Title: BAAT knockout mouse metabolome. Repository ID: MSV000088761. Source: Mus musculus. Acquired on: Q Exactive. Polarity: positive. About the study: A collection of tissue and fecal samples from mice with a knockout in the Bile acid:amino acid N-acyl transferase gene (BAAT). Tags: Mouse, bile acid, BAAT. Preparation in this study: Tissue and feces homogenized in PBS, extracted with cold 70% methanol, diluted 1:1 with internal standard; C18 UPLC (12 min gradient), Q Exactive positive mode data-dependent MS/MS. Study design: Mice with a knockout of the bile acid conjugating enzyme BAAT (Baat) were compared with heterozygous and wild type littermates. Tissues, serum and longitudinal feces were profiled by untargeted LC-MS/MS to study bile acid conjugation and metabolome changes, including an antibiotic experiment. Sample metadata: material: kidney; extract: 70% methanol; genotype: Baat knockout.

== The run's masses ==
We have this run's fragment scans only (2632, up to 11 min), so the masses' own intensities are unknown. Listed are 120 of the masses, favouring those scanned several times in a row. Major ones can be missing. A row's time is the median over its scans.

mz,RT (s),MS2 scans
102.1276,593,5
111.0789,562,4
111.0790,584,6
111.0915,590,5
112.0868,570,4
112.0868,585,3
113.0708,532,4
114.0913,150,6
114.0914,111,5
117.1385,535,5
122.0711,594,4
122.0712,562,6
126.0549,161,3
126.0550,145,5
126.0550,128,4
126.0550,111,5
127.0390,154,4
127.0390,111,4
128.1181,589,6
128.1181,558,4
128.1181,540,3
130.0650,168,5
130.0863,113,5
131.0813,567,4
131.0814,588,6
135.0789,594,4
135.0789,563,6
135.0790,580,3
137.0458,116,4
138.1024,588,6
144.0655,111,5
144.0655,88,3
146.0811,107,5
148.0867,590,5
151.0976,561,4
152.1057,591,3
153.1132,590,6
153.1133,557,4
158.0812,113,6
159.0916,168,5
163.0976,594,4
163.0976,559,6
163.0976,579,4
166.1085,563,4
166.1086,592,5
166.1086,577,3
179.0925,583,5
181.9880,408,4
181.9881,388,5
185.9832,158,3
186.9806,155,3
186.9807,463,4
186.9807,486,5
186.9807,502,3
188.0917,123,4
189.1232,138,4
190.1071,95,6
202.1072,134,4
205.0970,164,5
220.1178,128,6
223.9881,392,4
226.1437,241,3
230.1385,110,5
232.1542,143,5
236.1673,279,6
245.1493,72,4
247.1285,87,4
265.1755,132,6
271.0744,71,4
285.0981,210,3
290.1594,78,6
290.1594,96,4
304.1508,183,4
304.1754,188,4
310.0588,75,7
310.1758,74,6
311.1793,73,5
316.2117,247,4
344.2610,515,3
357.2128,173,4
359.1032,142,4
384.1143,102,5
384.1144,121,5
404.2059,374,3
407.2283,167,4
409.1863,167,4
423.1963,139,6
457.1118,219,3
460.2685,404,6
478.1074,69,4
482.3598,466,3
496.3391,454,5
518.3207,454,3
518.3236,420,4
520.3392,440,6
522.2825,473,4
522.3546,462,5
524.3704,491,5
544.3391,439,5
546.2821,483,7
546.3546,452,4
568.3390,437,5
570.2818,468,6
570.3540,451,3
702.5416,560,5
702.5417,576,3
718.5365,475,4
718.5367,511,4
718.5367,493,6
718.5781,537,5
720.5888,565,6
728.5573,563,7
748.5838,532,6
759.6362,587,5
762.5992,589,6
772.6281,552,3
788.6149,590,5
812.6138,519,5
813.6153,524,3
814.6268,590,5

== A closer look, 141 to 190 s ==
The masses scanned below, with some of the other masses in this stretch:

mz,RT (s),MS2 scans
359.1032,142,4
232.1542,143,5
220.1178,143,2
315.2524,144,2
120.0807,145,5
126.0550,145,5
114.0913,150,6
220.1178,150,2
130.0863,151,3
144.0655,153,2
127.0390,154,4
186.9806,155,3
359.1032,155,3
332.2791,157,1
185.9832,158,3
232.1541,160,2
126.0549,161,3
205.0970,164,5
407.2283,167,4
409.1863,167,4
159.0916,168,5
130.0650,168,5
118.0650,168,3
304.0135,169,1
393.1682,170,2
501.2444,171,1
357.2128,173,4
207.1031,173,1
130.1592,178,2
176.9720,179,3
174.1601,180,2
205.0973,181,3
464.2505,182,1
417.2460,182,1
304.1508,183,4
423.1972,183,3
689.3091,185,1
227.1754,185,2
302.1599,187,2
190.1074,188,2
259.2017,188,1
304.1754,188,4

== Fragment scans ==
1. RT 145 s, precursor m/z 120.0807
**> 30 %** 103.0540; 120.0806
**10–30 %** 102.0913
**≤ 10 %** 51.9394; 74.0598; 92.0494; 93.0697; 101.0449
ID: Ion formula C8H10N+; adduct and structure open. Estimated probability 0.99.
Peaks:
  92.0494 C6H6N+ loss of C2H4
  93.0697 C7H9+ loss of HCN
  103.0540 C8H7+ loss of NH3
  120.0806 C8H10N+ precursor

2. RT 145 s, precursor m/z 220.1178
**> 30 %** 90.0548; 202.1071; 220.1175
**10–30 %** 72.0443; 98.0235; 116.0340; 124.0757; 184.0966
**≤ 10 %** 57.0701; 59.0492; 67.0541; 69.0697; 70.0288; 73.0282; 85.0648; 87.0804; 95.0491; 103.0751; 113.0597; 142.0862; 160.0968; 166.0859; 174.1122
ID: Putatively pantothenic acid (C9H17NO5, [M+H]+): C(CC(=O)O)NC(=O)C(O)C(C)(C)CO.
Peaks:
  57.0701 C4H9+ loss of C5H9NO5
  59.0492 C3H7O+ loss of C6H11NO4
  67.0541 C5H7+ loss of C4H11NO5
  69.0697 C5H9+ loss of C4H9NO5
  70.0288 C3H4NO+ loss of C6H14O4
  72.0443 C3H6NO+ loss of C6H12O4
  73.0282 C3H5O2+ loss of C6H13NO3
  85.0648 C5H9O+ loss of C4H9NO4
  87.0804 C5H11O+ loss of C4H7NO4
  90.0548 C3H8NO2+ loss of C6H10O3
  95.0491 C6H7O+
  98.0235 C4H4NO2+
  103.0751 C5H11O2+ from *C(O)C(C)(C)CO
  113.0597 C6H9O2+ loss of C3H9NO3
  116.0340 C4H6NO3+ from *C(=O)NCCC(=O)O
  124.0757 C7H10NO+
  142.0862 C7H12NO2+ loss of C2H6O3
  160.0968 C7H14NO3+ from *CNC(=O)C(O)C(C)(C)CO
  166.0859 C9H12NO2+ loss of 3 H2O
  174.1122 C8H16NO3+ loss of CH2O2
  184.0966 C9H14NO3+ loss of 2 H2O
  202.1071 C9H16NO4+ loss of H2O
  220.1175 C9H18NO5+ precursor

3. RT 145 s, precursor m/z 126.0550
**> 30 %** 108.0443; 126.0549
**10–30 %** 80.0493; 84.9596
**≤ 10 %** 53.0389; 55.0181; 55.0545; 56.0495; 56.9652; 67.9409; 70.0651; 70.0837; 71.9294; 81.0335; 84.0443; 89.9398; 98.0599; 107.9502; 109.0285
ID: Ion C6H8NO2+, likely [M+H]+ of C6H7NO2; structure open. Estimated probability 0.92.
Ranked candidates for C6H7NO2 [M+H]+:
  0.13 4-Aminocatechol, Nc1ccc(O)c(O)c1
  0.03 3-aminobenzene-1,2-diol, Nc1cccc(O)c1O
  0.03 4-aminobenzene-1,3-diol, Nc1ccc(O)cc1O
  0.81 other
Peaks:
  55.0545 C4H7+ loss of C2HNO2
  56.0495 C3H6N+ loss of C3H2O2
  70.0651 C4H8N+ loss of C2O2
  80.0493 C5H6N+ loss of CH2O2
  81.0335 C5H5O+ loss of CH3NO
  84.0443 C4H6NO+ loss of C2H2O
  98.0599 C5H8NO+ loss of CO
  108.0443 C6H6NO+ loss of H2O
  109.0285 C6H5O2+ loss of NH3
  126.0549 C6H8NO2+ precursor

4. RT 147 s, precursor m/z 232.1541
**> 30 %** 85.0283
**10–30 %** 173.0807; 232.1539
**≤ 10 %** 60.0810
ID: C11H22NO4, seen as [M]+: CAR 4:0.
Peaks:
  60.0810 C3H10N+ loss of C8H12O4
  85.0283 C4H5O2+ loss of C7H17NO2
  173.0807 C8H13O4+ loss of C3H9N
  232.1539 C11H22NO4+ precursor

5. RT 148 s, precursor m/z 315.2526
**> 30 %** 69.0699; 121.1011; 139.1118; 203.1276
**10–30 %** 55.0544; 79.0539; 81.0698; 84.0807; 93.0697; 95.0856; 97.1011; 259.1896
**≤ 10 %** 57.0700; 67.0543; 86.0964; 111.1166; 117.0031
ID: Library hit: Dibutyl sebacate; C18H34O4; [M+H]+; CCCCOC(=O)CCCCCCCCC(=O)OCCCC.
Peaks:
  55.0544 C4H7+
  57.0700 C4H9+ from *CCCC
  67.0543 C5H7+
  69.0699 C5H9+
  79.0539 C6H7+
  81.0698 C6H9+
  93.0697 C7H9+
  95.0856 C7H11+
  97.1011 C7H13+
  111.1166 C8H15+
  121.1011 C9H13+
  139.1118 C9H15O+ loss of C9H20O3
  203.1276 C10H19O4+ loss of C8H16
  259.1896 C14H27O4+ from *OC(=O)CCCCCCCCC(=O)OCCCC

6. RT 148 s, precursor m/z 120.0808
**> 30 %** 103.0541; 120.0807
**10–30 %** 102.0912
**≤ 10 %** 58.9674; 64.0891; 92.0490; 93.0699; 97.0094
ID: Ion formula C8H10N+; adduct and structure open. Estimated probability 0.99.
Peaks:
  92.0490 C6H6N+ loss of C2H4
  93.0699 C7H9+ loss of HCN
  103.0541 C8H7+ loss of NH3
  120.0807 C8H10N+ precursor

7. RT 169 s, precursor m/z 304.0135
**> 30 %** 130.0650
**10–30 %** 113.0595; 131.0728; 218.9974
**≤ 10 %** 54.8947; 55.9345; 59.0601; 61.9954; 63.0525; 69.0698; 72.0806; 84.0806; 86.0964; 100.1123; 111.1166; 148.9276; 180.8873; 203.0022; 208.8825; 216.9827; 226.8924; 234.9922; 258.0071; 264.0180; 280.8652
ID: Candidate ion formulas, none certain: C12H12Cl2NO4+, score 0.58. The first would be C12H11Cl2NO4 as [M+H]+. Under C12H12Cl2NO4+: fragment formulas: 258.0071 C11H10Cl2NO2+, 234.9922 C9H9Cl2O3+, 218.9974 C9H9Cl2O2+, 203.0022 C9H9Cl2O+, 130.0650 C9H8N+, 113.0595 C6H9O2+, 84.0806 C5H10N+, 72.0806 C4H10N+, 69.0698 C5H9+. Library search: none.

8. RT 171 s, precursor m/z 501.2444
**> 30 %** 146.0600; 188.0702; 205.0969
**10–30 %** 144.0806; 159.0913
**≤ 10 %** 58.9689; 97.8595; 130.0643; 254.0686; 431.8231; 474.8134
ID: Low-mass fragments fit 159.0913 C10H11N2+, 144.0806 C10H10N+. Candidate ion formulas, none certain: C23H37N2O10+, score 0.17. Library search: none.

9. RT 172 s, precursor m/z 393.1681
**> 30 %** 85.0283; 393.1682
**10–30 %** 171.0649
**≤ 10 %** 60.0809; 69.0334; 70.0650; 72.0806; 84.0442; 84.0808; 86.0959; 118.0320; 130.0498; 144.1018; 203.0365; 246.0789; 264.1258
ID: Ion C16H29N2O7S+, likely [M+H]+ of C16H28N2O7S; structure open. Estimated probability 0.81.
Ranked candidates for C16H28N2O7S [M+H]+:
  0.15 CC(=O)NC(CSC(C)CC(=O)OC(CC(=O)[O-])C[N+](C)(C)C)C(=O)O (in silico)
  0.04 CC(=O)NC(CSCC(C)C(=O)OC(CC(=O)[O-])C[N+](C)(C)C)C(=O)O (in silico)
  0.81 other
Peaks:
  60.0809 C3H10N+
  70.0650 C4H8N+
  72.0806 C4H10N+
  85.0283 C4H5O2+
  144.1018 C7H14NO2+
  171.0649 C8H11O4+
  203.0365 C8H11O4S+ loss of C8H18N2O3
  393.1682 C16H29N2O7S+ precursor

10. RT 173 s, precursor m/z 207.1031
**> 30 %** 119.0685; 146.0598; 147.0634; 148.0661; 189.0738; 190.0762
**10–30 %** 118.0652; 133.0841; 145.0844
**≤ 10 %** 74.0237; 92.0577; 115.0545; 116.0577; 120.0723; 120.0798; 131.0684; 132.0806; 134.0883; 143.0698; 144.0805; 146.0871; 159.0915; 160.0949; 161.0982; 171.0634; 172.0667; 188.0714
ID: Best ion formula, uncertain: C11H13N2O2+. The selected precursor is its M+2 isotope peak.

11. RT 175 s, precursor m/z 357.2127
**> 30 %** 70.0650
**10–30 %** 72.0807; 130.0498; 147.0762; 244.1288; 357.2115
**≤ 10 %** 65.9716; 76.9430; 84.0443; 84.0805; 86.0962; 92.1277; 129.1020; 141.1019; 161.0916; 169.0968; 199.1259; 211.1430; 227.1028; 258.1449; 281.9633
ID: Ion C16H29N4O5+, likely [M+H]+ of C16H28N4O5; structure open. Estimated probability 0.98.
Ranked candidates for C16H28N4O5 [M+H]+:
  0.24 Leu-Pro-Gln, CC(C)CC(N)C(=O)N1CCCC1C(=O)NC(CCC(N)=O)C(=O)O
  0.15 Ile-Pro-Gln, CCC(C)C(N)C(=O)N1CCCC1C(=O)NC(CCC(N)=O)C(=O)O
  0.61 other
Peaks:
  70.0650 C4H8N+
  72.0807 C4H10N+
  84.0805 C5H10N+
  86.0962 C5H12N+
  130.0498 C5H8NO3+
  141.1019 C7H13N2O+
  147.0762 C5H11N2O3+
  169.0968 C8H13N2O2+ loss of C8H16N2O3
  211.1430 C11H19N2O2+ loss of C5H10N2O3
  244.1288 C10H18N3O4+ loss of C6H11NO
  258.1449 C11H20N3O4+ loss of C5H9NO
  357.2115 C16H29N4O5+ precursor

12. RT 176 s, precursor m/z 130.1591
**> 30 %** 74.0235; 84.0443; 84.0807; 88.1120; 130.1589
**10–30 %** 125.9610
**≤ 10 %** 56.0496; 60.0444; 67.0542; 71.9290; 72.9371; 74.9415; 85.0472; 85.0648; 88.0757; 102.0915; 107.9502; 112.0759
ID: Best ion formula, uncertain: C8H20N+.

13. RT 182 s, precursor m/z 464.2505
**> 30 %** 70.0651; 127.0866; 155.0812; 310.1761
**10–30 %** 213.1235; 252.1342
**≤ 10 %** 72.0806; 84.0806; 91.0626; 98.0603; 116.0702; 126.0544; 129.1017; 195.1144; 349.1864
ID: [M+H]+ of C22H33N5O6; probably NCC(=O)N1CCCC1C(=O)N1CCCC1C(=O)N1CCCC1C(=O)N1CCCC1C(=O)O or a near isomer. Estimated probability 0.74. Likely class: Polypeptides.
Peaks:
  70.0651 C4H8N+
  72.0806 C4H10N+
  84.0806 C5H10N+
  98.0603 C5H8NO+
  116.0702 C5H10NO2+
  126.0544 C6H8NO2+
  127.0866 C6H11N2O+
  129.1017 C6H13N2O+
  155.0812 C7H11N2O2+
  213.1235 C10H17N2O3+
  252.1342 C12H18N3O3+
  310.1761 C15H24N3O4+ loss of C7H10N2O2
  349.1864 C17H25N4O4+ loss of C5H9NO2

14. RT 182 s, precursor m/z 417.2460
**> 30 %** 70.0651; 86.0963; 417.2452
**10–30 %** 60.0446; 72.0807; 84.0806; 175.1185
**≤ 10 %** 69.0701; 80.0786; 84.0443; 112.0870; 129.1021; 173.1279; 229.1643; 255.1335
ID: Ion C17H33N6O6+, likely [M+H]+ of C17H32N6O6; structure open. Estimated probability 0.94.
Peaks:
  60.0446 C2H6NO+
  69.0701 C5H9+
  70.0651 C4H8N+
  72.0807 C4H10N+
  84.0443 C4H6NO+
  84.0806 C5H10N+
  86.0963 C5H12N+
  112.0870 C5H10N3+
  129.1021 C6H13N2O+
  173.1279 C8H17N2O2+
  175.1185 C6H15N4O2+
  255.1335 C12H19N2O4+ loss of C5H14N4O2
  417.2452 C17H33N6O6+ precursor

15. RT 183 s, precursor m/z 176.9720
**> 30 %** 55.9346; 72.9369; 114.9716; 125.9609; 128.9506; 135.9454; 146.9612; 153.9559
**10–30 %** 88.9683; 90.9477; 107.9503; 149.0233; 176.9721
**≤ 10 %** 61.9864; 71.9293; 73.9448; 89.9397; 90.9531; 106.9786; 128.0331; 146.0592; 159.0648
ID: Likely inorganic or metal-containing ion. Estimated probability 0.80.

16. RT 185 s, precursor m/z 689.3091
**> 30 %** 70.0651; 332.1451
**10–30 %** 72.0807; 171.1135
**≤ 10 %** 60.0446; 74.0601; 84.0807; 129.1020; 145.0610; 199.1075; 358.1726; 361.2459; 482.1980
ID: Low-mass fragments fit 145.0610 C5H9N2O3+, 129.1020 C6H13N2O+, 84.0807 C5H10N+, 74.0601 C3H8NO+, 72.0807 C4H10N+, 70.0651 C4H8N+, 60.0446 C2H6NO+. Commonly read as 70.0651 (proline immonium), though other structures fit. Candidate ion formulas, none certain: C26H49N4O17+, score 0.21; C37H46N4O7P+, score 0.09. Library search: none.

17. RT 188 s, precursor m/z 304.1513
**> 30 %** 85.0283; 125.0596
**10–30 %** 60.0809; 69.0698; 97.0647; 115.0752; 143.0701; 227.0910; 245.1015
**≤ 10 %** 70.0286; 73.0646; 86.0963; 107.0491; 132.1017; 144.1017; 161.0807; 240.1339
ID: Low-mass fragments fit 161.0807 C7H13O4+, 144.1017 C7H14NO2+, 143.0701 C7H11O3+, 125.0596 C7H9O2+, 115.0752 C6H11O2+, 97.0647 C6H9O+, 86.0963 C5H12N+, 85.0283 C4H5O2+, 69.0698 C5H9+, 60.0809 C3H10N+. Commonly read as 85.0283 (the acylcarnitine marker), though other structures fit. Candidate ion formulas, none certain: C15H23NNaO4+, score 0.08. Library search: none.

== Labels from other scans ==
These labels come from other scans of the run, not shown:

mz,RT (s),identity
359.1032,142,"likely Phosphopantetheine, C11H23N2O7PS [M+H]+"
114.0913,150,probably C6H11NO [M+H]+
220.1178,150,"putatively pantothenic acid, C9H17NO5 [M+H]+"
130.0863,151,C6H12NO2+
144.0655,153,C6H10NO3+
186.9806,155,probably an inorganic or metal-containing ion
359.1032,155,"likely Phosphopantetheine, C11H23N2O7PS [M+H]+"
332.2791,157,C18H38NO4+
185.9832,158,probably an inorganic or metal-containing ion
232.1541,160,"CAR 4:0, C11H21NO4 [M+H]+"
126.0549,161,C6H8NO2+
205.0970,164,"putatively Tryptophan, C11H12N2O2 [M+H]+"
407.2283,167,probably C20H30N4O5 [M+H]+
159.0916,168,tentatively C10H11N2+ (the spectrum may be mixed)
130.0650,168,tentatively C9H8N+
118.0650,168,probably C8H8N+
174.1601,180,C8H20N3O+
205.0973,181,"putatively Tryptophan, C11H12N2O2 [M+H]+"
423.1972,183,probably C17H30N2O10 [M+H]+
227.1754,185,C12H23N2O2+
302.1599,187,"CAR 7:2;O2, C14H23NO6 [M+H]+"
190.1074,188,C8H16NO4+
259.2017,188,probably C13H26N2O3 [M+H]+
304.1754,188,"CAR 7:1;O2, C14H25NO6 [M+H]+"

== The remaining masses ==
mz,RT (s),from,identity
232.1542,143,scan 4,"putatively CAR 4:0, C11H22NO4 [M]+"
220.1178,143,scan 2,"putatively pantothenic acid, C9H17NO5 [M+H]+"
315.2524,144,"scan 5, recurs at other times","putatively Dibutyl sebacate, C18H34O4 [M+H]+, usually a lab contaminant (perhaps background, or a peak's tail)"
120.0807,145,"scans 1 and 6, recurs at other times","C8H10N+ (perhaps background, or a peak's tail)"
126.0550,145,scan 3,probably C6H7NO2 [M+H]+
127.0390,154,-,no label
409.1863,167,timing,probably [2M+H]+ of the molecule that gives 205.0970 (putatively Tryptophan)
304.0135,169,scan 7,no label
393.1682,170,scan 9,probably C16H28N2O7S [M+H]+
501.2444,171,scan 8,no label
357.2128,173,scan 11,probably C16H28N4O5 [M+H]+
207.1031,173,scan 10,perhaps an isotope peak of C11H13N2O2+
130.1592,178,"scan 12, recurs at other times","tentatively C8H20N+ (perhaps background, or a peak's tail)"
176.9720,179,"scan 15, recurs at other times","probably an inorganic or metal-containing ion (perhaps background, or a peak's tail)"
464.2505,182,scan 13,"likely NCC(=O)N1CCCC1C(=O)N1CCCC1C(=O)N1CCCC1C(=O)N1CCCC1C(=O)O or an isomer, C22H33N5O6 [M+H]+"
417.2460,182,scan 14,probably C17H32N6O6 [M+H]+
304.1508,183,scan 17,no label
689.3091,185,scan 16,no label

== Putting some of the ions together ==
- At 164 s, 2 masses probably come from one molecule, putatively Tryptophan (C11H12N2O2): 205.0970 [M+H]+ and 409.1863 [2M+H]+.